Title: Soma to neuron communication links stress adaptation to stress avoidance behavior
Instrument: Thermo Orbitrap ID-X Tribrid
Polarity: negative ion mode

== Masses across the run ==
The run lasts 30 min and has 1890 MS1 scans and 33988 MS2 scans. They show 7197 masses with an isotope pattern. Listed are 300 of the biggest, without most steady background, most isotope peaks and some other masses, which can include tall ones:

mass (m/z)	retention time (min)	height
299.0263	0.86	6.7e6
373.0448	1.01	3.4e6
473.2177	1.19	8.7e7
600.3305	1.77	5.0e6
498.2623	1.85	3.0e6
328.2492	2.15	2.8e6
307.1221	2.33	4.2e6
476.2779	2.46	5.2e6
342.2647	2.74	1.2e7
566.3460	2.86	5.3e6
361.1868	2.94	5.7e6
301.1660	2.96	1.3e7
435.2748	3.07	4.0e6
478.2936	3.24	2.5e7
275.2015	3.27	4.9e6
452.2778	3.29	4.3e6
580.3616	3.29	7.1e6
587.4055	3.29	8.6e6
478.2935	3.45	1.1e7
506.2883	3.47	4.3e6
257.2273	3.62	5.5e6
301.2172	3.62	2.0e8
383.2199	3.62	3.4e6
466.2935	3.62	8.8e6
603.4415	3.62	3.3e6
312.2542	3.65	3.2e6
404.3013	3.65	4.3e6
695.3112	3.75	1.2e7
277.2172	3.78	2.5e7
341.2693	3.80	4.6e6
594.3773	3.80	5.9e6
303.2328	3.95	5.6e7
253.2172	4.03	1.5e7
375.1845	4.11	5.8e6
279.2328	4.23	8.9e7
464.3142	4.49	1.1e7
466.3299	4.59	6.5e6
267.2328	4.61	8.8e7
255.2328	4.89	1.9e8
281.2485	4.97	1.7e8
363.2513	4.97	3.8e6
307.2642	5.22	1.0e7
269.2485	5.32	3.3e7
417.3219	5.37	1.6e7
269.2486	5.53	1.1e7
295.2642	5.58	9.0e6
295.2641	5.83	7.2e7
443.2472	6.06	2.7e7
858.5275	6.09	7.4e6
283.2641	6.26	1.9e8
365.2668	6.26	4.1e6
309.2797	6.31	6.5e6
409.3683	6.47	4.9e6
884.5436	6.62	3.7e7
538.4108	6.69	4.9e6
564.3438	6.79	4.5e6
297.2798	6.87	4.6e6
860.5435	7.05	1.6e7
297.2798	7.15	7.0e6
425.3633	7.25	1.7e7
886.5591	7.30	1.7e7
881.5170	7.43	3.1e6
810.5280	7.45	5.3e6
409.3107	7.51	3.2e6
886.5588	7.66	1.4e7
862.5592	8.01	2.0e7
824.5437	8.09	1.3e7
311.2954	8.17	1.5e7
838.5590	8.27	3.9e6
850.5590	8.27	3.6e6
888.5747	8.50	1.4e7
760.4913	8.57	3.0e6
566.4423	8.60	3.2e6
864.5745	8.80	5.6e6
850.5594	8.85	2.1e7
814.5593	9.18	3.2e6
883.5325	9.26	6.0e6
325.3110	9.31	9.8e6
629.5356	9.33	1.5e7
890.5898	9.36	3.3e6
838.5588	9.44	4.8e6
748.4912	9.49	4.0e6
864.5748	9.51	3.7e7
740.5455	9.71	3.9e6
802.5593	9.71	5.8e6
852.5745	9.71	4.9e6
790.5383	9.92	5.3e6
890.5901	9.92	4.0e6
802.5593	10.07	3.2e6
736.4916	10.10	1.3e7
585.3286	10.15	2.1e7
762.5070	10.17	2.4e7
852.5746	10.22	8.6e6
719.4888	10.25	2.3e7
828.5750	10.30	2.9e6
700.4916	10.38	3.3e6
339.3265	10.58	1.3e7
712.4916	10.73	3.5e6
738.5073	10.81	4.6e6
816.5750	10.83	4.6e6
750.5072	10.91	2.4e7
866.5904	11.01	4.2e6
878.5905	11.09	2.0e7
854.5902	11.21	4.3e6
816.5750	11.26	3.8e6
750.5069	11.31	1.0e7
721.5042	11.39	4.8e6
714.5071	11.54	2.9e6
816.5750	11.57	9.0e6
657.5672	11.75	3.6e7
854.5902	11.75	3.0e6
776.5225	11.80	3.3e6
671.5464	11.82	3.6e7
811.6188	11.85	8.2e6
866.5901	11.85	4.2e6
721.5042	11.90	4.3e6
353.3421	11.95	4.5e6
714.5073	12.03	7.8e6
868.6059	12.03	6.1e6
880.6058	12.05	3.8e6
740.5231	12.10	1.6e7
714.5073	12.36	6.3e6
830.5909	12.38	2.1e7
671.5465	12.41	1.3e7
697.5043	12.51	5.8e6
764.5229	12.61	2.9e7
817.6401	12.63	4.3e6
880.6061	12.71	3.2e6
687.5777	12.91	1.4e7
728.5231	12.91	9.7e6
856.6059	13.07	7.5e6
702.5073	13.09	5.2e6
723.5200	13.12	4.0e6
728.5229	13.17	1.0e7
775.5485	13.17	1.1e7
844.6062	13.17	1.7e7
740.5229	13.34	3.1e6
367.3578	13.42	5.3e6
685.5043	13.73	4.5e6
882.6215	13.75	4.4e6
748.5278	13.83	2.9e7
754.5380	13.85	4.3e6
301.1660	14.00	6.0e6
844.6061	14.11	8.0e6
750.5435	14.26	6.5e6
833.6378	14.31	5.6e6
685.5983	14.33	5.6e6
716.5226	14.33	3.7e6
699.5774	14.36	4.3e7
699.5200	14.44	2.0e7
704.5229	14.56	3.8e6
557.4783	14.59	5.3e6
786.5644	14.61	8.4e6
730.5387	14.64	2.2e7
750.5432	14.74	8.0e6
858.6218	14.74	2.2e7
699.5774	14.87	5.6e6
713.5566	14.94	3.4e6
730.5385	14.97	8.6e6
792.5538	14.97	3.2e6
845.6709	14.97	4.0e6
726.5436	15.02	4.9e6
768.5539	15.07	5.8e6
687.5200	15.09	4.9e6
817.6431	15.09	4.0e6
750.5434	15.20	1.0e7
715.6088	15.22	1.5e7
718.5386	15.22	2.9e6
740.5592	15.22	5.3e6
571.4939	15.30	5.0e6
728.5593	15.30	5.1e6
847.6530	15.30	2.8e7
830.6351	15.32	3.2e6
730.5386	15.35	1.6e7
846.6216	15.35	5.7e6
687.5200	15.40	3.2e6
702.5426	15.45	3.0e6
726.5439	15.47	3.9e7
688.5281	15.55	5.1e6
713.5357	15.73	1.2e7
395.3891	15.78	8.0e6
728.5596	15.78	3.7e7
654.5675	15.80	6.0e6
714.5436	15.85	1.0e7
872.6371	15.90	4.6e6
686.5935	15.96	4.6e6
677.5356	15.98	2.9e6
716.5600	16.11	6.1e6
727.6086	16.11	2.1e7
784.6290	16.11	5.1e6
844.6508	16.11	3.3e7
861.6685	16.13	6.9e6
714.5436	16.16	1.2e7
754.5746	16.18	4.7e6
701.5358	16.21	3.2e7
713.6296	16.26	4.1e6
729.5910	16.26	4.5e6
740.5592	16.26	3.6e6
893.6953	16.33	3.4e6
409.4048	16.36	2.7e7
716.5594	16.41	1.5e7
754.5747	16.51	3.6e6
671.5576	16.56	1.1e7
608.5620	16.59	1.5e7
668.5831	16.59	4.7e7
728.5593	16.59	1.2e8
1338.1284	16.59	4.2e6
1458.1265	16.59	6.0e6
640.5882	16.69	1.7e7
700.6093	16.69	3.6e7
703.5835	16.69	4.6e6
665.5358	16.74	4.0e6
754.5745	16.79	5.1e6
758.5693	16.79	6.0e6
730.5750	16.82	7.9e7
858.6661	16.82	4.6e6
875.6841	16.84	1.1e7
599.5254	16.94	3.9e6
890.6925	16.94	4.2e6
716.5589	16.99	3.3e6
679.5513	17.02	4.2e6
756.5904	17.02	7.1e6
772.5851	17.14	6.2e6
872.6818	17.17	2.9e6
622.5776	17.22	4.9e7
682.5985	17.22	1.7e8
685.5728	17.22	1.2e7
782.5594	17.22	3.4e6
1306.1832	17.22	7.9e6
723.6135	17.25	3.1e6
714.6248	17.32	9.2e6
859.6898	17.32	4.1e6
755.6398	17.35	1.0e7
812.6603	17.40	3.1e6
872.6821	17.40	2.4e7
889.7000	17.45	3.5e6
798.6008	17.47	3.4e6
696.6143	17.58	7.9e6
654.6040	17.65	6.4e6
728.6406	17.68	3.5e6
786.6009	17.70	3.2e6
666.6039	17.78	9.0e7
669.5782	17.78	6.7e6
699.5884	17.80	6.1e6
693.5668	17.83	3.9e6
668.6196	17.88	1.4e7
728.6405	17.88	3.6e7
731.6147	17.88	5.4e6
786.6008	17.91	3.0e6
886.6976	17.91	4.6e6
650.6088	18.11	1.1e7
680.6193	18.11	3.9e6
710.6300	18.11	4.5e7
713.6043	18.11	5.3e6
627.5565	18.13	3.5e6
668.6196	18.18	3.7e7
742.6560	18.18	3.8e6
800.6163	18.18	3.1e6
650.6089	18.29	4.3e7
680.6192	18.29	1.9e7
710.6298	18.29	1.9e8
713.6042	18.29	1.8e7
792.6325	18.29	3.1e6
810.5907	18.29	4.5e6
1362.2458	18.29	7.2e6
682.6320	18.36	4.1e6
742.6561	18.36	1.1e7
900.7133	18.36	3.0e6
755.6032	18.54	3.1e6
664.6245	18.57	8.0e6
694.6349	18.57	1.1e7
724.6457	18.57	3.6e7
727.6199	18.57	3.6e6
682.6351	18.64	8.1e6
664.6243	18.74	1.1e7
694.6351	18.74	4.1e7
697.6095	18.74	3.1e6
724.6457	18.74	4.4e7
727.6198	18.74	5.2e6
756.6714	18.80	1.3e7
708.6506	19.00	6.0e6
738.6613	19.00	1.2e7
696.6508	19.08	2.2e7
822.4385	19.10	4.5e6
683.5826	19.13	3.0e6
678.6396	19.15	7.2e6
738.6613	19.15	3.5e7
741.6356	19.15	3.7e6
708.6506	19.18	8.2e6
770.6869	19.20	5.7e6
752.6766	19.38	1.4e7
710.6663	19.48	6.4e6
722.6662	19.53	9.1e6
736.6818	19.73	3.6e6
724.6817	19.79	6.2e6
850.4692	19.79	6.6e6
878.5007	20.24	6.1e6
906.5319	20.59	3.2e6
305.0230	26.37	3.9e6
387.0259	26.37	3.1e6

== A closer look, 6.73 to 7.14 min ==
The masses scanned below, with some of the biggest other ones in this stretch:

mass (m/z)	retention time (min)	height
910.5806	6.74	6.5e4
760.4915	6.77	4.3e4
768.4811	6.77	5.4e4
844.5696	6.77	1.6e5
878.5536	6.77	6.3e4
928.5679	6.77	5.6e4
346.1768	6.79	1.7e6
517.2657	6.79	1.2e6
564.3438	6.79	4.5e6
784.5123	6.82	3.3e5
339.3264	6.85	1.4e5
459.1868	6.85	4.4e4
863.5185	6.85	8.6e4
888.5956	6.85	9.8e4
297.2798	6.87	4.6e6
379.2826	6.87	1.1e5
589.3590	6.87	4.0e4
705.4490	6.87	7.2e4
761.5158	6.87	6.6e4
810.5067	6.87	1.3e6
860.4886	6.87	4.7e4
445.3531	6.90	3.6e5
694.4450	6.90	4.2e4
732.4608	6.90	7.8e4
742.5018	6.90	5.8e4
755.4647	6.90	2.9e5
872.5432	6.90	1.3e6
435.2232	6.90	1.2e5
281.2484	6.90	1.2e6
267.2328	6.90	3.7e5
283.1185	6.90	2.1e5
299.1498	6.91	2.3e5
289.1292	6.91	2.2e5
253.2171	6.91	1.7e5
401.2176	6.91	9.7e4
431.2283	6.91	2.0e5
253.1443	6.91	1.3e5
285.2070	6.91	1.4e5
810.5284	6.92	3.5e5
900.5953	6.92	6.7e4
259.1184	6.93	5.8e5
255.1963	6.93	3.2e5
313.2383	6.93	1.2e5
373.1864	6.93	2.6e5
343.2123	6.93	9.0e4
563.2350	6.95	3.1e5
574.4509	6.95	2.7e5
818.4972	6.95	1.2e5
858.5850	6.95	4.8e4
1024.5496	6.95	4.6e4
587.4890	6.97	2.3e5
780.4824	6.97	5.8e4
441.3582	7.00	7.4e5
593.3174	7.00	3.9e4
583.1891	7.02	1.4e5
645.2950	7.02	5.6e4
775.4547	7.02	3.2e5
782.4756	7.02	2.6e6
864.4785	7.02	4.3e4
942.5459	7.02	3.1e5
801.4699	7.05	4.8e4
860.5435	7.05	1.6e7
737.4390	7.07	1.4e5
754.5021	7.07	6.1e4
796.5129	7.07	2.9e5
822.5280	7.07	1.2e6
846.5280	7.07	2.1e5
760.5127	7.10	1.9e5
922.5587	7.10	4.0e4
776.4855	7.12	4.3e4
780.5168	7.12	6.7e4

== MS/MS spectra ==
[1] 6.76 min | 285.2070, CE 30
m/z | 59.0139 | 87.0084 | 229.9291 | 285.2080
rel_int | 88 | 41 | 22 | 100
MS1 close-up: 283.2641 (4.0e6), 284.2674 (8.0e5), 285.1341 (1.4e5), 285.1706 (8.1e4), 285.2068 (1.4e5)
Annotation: The ion is C16H29O4-. Confidence 0.99.
Fragment ions: 59.0139 C2H3O2- | 87.0084 C3H3O3- | 285.2080 C16H29O4- precursor

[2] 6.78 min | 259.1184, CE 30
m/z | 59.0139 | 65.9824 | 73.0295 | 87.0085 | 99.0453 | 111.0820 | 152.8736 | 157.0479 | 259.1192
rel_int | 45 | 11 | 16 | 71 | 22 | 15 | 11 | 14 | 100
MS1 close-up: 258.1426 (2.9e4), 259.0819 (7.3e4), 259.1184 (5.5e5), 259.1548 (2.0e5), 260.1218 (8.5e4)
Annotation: The ion is C12H19O6-. Confidence 1.00.
Fragment ions: 59.0139 C2H3O2- | 73.0295 C3H5O2- | 87.0085 C3H3O3- | 99.0453 C5H7O2- | 111.0820 C7H11O- | 259.1192 C12H19O6- precursor

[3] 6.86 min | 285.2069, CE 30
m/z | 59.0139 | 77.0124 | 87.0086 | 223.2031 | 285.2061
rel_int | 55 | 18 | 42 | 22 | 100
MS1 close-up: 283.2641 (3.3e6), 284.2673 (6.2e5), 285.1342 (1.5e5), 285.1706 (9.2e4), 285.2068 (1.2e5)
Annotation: The ion is C16H29O4-. Confidence 0.99.
Fragment ions: 59.0139 C2H3O2- | 87.0086 C3H3O3- | 285.2061 C16H29O4- precursor

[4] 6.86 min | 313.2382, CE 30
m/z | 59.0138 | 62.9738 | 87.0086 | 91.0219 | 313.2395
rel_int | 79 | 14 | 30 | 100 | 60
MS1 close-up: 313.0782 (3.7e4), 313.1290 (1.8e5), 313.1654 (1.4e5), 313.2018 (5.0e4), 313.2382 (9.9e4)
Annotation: Tentative composition C18H33O4-. The spectrum may be mixed.

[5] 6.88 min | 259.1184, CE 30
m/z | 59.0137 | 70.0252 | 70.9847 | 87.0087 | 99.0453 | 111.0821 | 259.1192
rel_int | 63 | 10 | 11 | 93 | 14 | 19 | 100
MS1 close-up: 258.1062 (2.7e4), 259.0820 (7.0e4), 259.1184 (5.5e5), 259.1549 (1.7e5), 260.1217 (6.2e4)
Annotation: The ion is C12H19O6-. Confidence 1.00.
Fragment ions: 59.0137 C2H3O2- | 87.0087 C3H3O3- | 99.0453 C5H7O2- | 111.0821 C7H11O- | 259.1192 C12H19O6- precursor

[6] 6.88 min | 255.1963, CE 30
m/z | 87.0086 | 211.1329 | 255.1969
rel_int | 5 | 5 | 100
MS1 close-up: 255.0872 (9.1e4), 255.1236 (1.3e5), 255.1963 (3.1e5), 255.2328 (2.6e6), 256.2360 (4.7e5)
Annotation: The ion is C15H27O3-. Confidence 0.98.
Fragment ions: 87.0086 C3H3O3- | 211.1329 C12H19O3- loss of C3H8 | 255.1969 C15H27O3- precursor

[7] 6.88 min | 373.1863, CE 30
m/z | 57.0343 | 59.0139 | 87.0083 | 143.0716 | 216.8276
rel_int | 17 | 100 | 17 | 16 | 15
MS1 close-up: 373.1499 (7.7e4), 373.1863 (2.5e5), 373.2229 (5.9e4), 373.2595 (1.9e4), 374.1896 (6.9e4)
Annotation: The ion is C18H29O8-. Confidence 0.97.
Fragment ions: 57.0343 C3H5O- | 59.0139 C2H3O2- | 87.0083 C3H3O3- | 143.0716 C7H11O3-

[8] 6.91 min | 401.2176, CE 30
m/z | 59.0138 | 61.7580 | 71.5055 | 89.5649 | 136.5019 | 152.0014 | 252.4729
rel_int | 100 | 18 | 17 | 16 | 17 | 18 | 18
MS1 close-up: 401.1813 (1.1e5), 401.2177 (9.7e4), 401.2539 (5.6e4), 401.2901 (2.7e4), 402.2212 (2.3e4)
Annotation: The ion is C20H33O8-. This scan alone may not settle the call. Some main peaks are unassigned, so the spectrum may be mixed. The spectrum may be mixed.

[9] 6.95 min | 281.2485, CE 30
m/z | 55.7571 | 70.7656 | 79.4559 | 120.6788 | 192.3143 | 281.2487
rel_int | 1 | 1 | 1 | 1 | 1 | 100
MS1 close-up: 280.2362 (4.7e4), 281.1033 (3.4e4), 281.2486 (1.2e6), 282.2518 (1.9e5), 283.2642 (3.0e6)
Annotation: Tentative composition C18H33O2-. Possibly formed in the source.

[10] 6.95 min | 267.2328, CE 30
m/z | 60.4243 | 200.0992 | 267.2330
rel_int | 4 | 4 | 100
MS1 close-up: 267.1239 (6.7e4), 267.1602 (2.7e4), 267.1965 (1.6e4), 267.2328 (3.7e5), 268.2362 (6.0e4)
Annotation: The ion is C17H31O2-. This scan alone may not settle the call.

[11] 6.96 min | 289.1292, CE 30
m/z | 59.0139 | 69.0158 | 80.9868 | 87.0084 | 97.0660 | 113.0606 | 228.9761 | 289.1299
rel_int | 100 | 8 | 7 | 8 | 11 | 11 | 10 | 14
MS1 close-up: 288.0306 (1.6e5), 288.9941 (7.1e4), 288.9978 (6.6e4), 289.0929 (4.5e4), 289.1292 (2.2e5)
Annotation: Tentative composition C13H21O7-. Confidence 0.80. The spectrum may be mixed.
Fragment ions: 59.0139 C2H3O2- | 87.0084 C3H3O3- | 97.0660 C6H9O- | 113.0606 C6H9O2- | 289.1299 C13H21O7- precursor

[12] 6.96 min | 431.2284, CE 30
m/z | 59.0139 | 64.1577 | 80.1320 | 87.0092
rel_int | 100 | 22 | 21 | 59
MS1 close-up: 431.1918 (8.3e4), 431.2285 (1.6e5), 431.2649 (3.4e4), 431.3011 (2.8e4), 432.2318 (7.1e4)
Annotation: Tentative composition C21H35O9-. Confidence 0.57.
Fragment ions: 59.0139 C2H3O2- | 87.0092 C3H3O3-

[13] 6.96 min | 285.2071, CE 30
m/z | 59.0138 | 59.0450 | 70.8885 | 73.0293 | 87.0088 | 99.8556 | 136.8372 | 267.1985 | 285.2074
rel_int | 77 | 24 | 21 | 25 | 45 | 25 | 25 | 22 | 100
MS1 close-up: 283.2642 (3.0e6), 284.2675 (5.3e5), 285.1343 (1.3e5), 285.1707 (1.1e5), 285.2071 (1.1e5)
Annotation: The ion is C16H29O4-. This scan alone may not settle the call. Confidence 0.95. The spectrum may be mixed.
Fragment ions: 59.0138 C2H3O2- | 73.0293 C3H5O2- | 87.0088 C3H3O3- | 285.2074 C16H29O4- precursor

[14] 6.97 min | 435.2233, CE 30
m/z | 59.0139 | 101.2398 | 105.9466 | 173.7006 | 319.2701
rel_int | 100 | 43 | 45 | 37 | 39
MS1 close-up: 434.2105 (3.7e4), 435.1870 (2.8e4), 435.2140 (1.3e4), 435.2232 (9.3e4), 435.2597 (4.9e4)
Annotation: Tentative composition C20H35O10-. This scan alone may not settle the call. Some main peaks are unassigned, so the spectrum may be mixed.

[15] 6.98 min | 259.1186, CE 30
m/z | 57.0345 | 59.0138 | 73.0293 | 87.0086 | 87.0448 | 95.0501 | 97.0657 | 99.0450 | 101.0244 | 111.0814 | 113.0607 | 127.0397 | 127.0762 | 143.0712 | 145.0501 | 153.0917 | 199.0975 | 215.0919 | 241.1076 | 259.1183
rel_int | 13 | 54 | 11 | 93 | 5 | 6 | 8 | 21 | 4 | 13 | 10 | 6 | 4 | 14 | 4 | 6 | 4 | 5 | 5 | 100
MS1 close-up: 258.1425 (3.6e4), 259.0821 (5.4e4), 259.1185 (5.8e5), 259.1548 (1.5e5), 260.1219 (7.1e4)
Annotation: The ion is C12H19O6-. Confidence 1.00.
Fragment ions: 57.0345 C3H5O- | 59.0138 C2H3O2- | 73.0293 C3H5O2- | 87.0086 C3H3O3- | 87.0448 C4H7O2- | 95.0501 C6H7O- | 97.0657 C6H9O- | 99.0450 C5H7O2- | 101.0244 C4H5O3- | 111.0814 C7H11O- | 113.0607 C6H9O2- | 127.0397 C6H7O3- | 127.0762 C7H11O2- | 143.0712 C7H11O3- | 145.0501 C6H9O4- | 153.0917 C9H13O2- | 199.0975 C10H15O4- loss of C2H4O2 | 215.0919 C10H15O5- loss of C2H4O | 241.1076 C12H17O5- loss of H2O | 259.1183 C12H19O6- precursor

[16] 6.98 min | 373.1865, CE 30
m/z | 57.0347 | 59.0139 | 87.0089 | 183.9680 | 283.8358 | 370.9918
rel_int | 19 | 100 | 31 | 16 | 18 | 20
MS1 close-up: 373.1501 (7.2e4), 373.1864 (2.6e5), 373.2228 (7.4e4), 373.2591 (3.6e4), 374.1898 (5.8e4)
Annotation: The ion is C18H29O8-. Confidence 0.98.
Fragment ions: 57.0347 C3H5O- | 59.0139 C2H3O2- | 87.0089 C3H3O3-

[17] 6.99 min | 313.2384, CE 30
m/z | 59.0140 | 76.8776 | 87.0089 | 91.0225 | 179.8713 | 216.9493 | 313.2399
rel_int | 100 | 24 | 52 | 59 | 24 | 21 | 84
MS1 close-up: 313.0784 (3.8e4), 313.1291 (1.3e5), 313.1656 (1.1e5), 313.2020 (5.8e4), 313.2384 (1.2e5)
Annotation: Tentative composition C18H33O4-. This scan alone may not settle the call. Confidence 0.89. The spectrum may be mixed.
Fragment ions: 59.0140 C2H3O2- | 87.0089 C3H3O3- | 313.2399 C18H33O4- precursor

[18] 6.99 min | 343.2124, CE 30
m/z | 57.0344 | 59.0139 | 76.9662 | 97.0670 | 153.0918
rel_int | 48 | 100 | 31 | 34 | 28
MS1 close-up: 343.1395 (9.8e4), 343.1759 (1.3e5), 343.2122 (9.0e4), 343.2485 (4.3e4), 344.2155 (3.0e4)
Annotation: The ion is C18H31O6-. Confidence 0.92.
Fragment ions: 57.0344 C3H5O- | 59.0139 C2H3O2- | 153.0918 C9H13O2-

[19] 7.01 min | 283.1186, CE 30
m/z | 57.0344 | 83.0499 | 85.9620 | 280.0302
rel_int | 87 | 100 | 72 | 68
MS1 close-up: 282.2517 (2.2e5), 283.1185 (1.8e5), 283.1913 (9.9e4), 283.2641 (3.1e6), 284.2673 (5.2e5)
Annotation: Tentative composition C14H19O6-. Confidence 0.85. The spectrum may be mixed.
Fragment ions: 57.0344 C3H5O- | 83.0499 C5H7O-

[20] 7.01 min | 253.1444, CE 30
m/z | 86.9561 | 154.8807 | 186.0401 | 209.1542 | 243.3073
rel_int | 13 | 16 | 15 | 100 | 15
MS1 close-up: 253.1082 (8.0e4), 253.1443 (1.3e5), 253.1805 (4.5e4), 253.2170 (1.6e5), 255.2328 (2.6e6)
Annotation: C14H21O4-; most likely C14H22O4 as [M-H]-. No structure assigned. Confidence 0.74. The spectrum may be mixed.
Ranked candidates for C14H22O4 [M-H]-: 26% C=C1C(=O)OC(CCCCCCCC)C1C(=O)O | 74% other
Fragment ions: 209.1542 C13H21O2- loss of CO2

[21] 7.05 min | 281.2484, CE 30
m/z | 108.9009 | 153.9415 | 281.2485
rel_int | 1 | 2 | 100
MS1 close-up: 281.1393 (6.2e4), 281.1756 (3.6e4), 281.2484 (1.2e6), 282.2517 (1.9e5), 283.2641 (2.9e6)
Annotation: The ion is C18H33O2-. Possibly formed in the source.

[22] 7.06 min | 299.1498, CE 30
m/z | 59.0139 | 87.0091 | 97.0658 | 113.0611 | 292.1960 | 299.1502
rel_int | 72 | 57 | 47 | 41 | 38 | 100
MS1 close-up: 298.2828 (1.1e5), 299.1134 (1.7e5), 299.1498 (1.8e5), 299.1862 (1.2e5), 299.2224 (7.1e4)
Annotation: The ion is C15H23O6-. Confidence 0.96.
Fragment ions: 59.0139 C2H3O2- | 87.0091 C3H3O3- | 97.0658 C6H9O- | 113.0611 C6H9O2- | 299.1502 C15H23O6- precursor

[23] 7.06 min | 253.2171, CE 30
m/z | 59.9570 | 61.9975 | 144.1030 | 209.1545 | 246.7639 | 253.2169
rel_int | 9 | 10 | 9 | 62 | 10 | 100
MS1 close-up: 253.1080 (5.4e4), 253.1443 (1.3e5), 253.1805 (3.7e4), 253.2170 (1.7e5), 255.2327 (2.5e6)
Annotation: The ion is C16H29O2-. Confidence 0.94.
Fragment ions: 209.1545 C13H21O2- loss of C3H8 | 253.2169 C16H29O2- precursor

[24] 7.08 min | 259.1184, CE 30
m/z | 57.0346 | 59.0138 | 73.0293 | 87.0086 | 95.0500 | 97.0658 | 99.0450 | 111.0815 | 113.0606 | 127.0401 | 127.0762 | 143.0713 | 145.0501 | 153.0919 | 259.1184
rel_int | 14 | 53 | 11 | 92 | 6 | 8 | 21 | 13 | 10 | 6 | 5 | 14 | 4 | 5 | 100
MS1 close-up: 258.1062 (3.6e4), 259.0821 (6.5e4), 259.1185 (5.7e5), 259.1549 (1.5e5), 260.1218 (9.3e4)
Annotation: The ion is C12H19O6-. Confidence 1.00.
Fragment ions: 57.0346 C3H5O- | 59.0138 C2H3O2- | 73.0293 C3H5O2- | 87.0086 C3H3O3- | 95.0500 C6H7O- | 97.0658 C6H9O- | 99.0450 C5H7O2- | 111.0815 C7H11O- | 113.0606 C6H9O2- | 127.0401 C6H7O3- | 127.0762 C7H11O2- | 143.0713 C7H11O3- | 145.0501 C6H9O4- | 153.0919 C9H13O2- | 259.1184 C12H19O6- precursor

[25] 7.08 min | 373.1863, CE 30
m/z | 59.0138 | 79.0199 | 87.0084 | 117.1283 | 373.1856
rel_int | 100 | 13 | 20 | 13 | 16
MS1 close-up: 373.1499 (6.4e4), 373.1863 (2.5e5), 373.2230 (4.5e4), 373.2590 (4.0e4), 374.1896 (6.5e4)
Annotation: The ion is C18H29O8-. Confidence 0.93.
Fragment ions: 59.0138 C2H3O2- | 79.0199 C5H3O- | 87.0084 C3H3O3- | 117.1283 C7H17O- | 373.1856 C18H29O8- precursor

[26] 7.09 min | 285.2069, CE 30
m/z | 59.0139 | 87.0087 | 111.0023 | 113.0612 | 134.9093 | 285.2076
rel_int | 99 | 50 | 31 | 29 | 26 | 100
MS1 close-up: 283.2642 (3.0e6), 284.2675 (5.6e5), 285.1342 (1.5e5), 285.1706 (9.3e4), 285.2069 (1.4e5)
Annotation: The ion is C16H29O4-. Confidence 0.99.
Fragment ions: 59.0139 C2H3O2- | 87.0087 C3H3O3- | 113.0612 C6H9O2- | 285.2076 C16H29O4- precursor

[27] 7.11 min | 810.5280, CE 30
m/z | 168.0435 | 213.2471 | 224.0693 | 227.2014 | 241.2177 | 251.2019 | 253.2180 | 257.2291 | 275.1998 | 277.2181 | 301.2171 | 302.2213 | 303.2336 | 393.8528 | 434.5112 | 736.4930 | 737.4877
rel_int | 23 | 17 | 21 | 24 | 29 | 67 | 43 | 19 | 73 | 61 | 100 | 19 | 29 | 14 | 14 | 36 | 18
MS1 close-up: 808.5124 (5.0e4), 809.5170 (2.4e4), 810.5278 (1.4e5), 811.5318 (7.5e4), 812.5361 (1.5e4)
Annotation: [M+CH3COO]- of PC 34:5, C42H74NO8P (rule-based lipid annotation). Only the total of carbons and double bonds is known.
Fragment ions: 168.0435 C4H11NO4P- | 224.0693 C7H15NO5P- | 227.2014 C14H27O2- | 241.2177 C15H29O2- | 251.2019 C16H27O2- | 253.2180 C16H29O2- | 277.2181 C18H29O2- | 301.2171 C20H29O2- | 303.2336 C20H31O2- | 736.4930 C41H71NO8P- loss of C3H6O2

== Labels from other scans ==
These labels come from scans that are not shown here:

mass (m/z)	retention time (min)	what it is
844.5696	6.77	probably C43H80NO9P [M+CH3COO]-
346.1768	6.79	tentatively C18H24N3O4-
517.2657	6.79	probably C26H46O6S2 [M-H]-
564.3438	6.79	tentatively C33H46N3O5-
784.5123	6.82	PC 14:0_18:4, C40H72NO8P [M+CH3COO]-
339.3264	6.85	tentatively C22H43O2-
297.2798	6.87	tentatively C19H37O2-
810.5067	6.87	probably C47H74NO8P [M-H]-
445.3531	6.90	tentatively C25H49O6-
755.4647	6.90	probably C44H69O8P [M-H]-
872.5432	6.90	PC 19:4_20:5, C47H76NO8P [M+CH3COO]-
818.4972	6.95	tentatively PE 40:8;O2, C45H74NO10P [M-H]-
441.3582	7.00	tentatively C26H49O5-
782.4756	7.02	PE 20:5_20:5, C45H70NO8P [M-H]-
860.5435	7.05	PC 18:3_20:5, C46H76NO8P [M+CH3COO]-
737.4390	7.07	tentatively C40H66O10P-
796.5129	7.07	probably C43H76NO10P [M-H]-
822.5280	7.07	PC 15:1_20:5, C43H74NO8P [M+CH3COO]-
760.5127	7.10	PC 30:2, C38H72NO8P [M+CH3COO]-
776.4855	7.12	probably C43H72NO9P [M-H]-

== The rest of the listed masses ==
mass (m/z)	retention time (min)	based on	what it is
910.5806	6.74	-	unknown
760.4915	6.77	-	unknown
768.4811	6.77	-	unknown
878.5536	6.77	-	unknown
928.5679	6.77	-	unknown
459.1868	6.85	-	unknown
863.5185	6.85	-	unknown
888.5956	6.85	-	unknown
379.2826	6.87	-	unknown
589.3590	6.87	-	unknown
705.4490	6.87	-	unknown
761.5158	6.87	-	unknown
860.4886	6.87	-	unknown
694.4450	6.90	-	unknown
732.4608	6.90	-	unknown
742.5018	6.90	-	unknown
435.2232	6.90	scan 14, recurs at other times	tentatively C20H35O10- (the spectrum may be mixed) (perhaps background, or a peak's tail)
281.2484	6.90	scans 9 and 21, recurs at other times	tentatively C18H33O2- (perhaps background, or a peak's tail)
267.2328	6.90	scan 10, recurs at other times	probably C17H31O2- (perhaps background, or a peak's tail)
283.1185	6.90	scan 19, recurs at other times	tentatively C14H19O6- (the spectrum may be mixed) (perhaps background, or a peak's tail)
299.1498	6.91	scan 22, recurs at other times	C15H23O6- (perhaps background, or a peak's tail)
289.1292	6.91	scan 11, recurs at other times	tentatively C13H21O7- (the spectrum may be mixed) (perhaps background, or a peak's tail)
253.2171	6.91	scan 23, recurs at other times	C16H29O2- (perhaps background, or a peak's tail)
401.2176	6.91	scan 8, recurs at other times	probably C20H33O8- (the spectrum may be mixed) (perhaps background, or a peak's tail)
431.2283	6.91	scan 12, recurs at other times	tentatively C21H35O9- (perhaps background, or a peak's tail)
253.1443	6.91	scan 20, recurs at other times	probably C14H22O4 [M-H]- (the spectrum may be mixed) (perhaps background, or a peak's tail)
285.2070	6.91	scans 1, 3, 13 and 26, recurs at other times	C16H29O4- (perhaps background, or a peak's tail)
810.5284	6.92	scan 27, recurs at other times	PC 34:5, C42H74NO8P [M+CH3COO]- (perhaps background, or a peak's tail)
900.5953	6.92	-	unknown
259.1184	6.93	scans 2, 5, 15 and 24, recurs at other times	C12H19O6- (perhaps background, or a peak's tail)
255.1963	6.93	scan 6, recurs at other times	C15H27O3- (perhaps background, or a peak's tail)
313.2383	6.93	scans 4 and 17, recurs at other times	tentatively C18H33O4- (the spectrum may be mixed) (perhaps background, or a peak's tail)
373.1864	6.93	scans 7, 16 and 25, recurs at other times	C18H29O8- (perhaps background, or a peak's tail)
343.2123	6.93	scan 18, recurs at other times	C18H31O6- (perhaps background, or a peak's tail)
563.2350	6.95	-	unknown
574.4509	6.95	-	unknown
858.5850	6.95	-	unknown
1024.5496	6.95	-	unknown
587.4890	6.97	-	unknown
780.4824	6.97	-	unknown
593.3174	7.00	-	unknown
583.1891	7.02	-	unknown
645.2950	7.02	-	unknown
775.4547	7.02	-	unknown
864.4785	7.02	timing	probably [M-H+CH3COONa]- of the molecule that gives 782.4756 (PE 20:5_20:5)
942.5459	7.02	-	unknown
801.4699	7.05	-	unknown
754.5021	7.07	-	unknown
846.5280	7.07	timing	probably [M+HCOO]- of the molecule that gives 860.5435 (PC 18:3_20:5)
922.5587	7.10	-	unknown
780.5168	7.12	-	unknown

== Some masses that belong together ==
- At 7.02 min, 2 masses probably come from one molecule, PE 20:5_20:5 (C45H70NO8P): 782.4756 [M-H]- and 864.4785 [M-H+CH3COONa]-.
- At 7.05 min, 2 masses probably come from one molecule, PC 18:3_20:5 (C46H76NO8P): 860.5435 [M+CH3COO]- and 846.5280 [M+HCOO]-.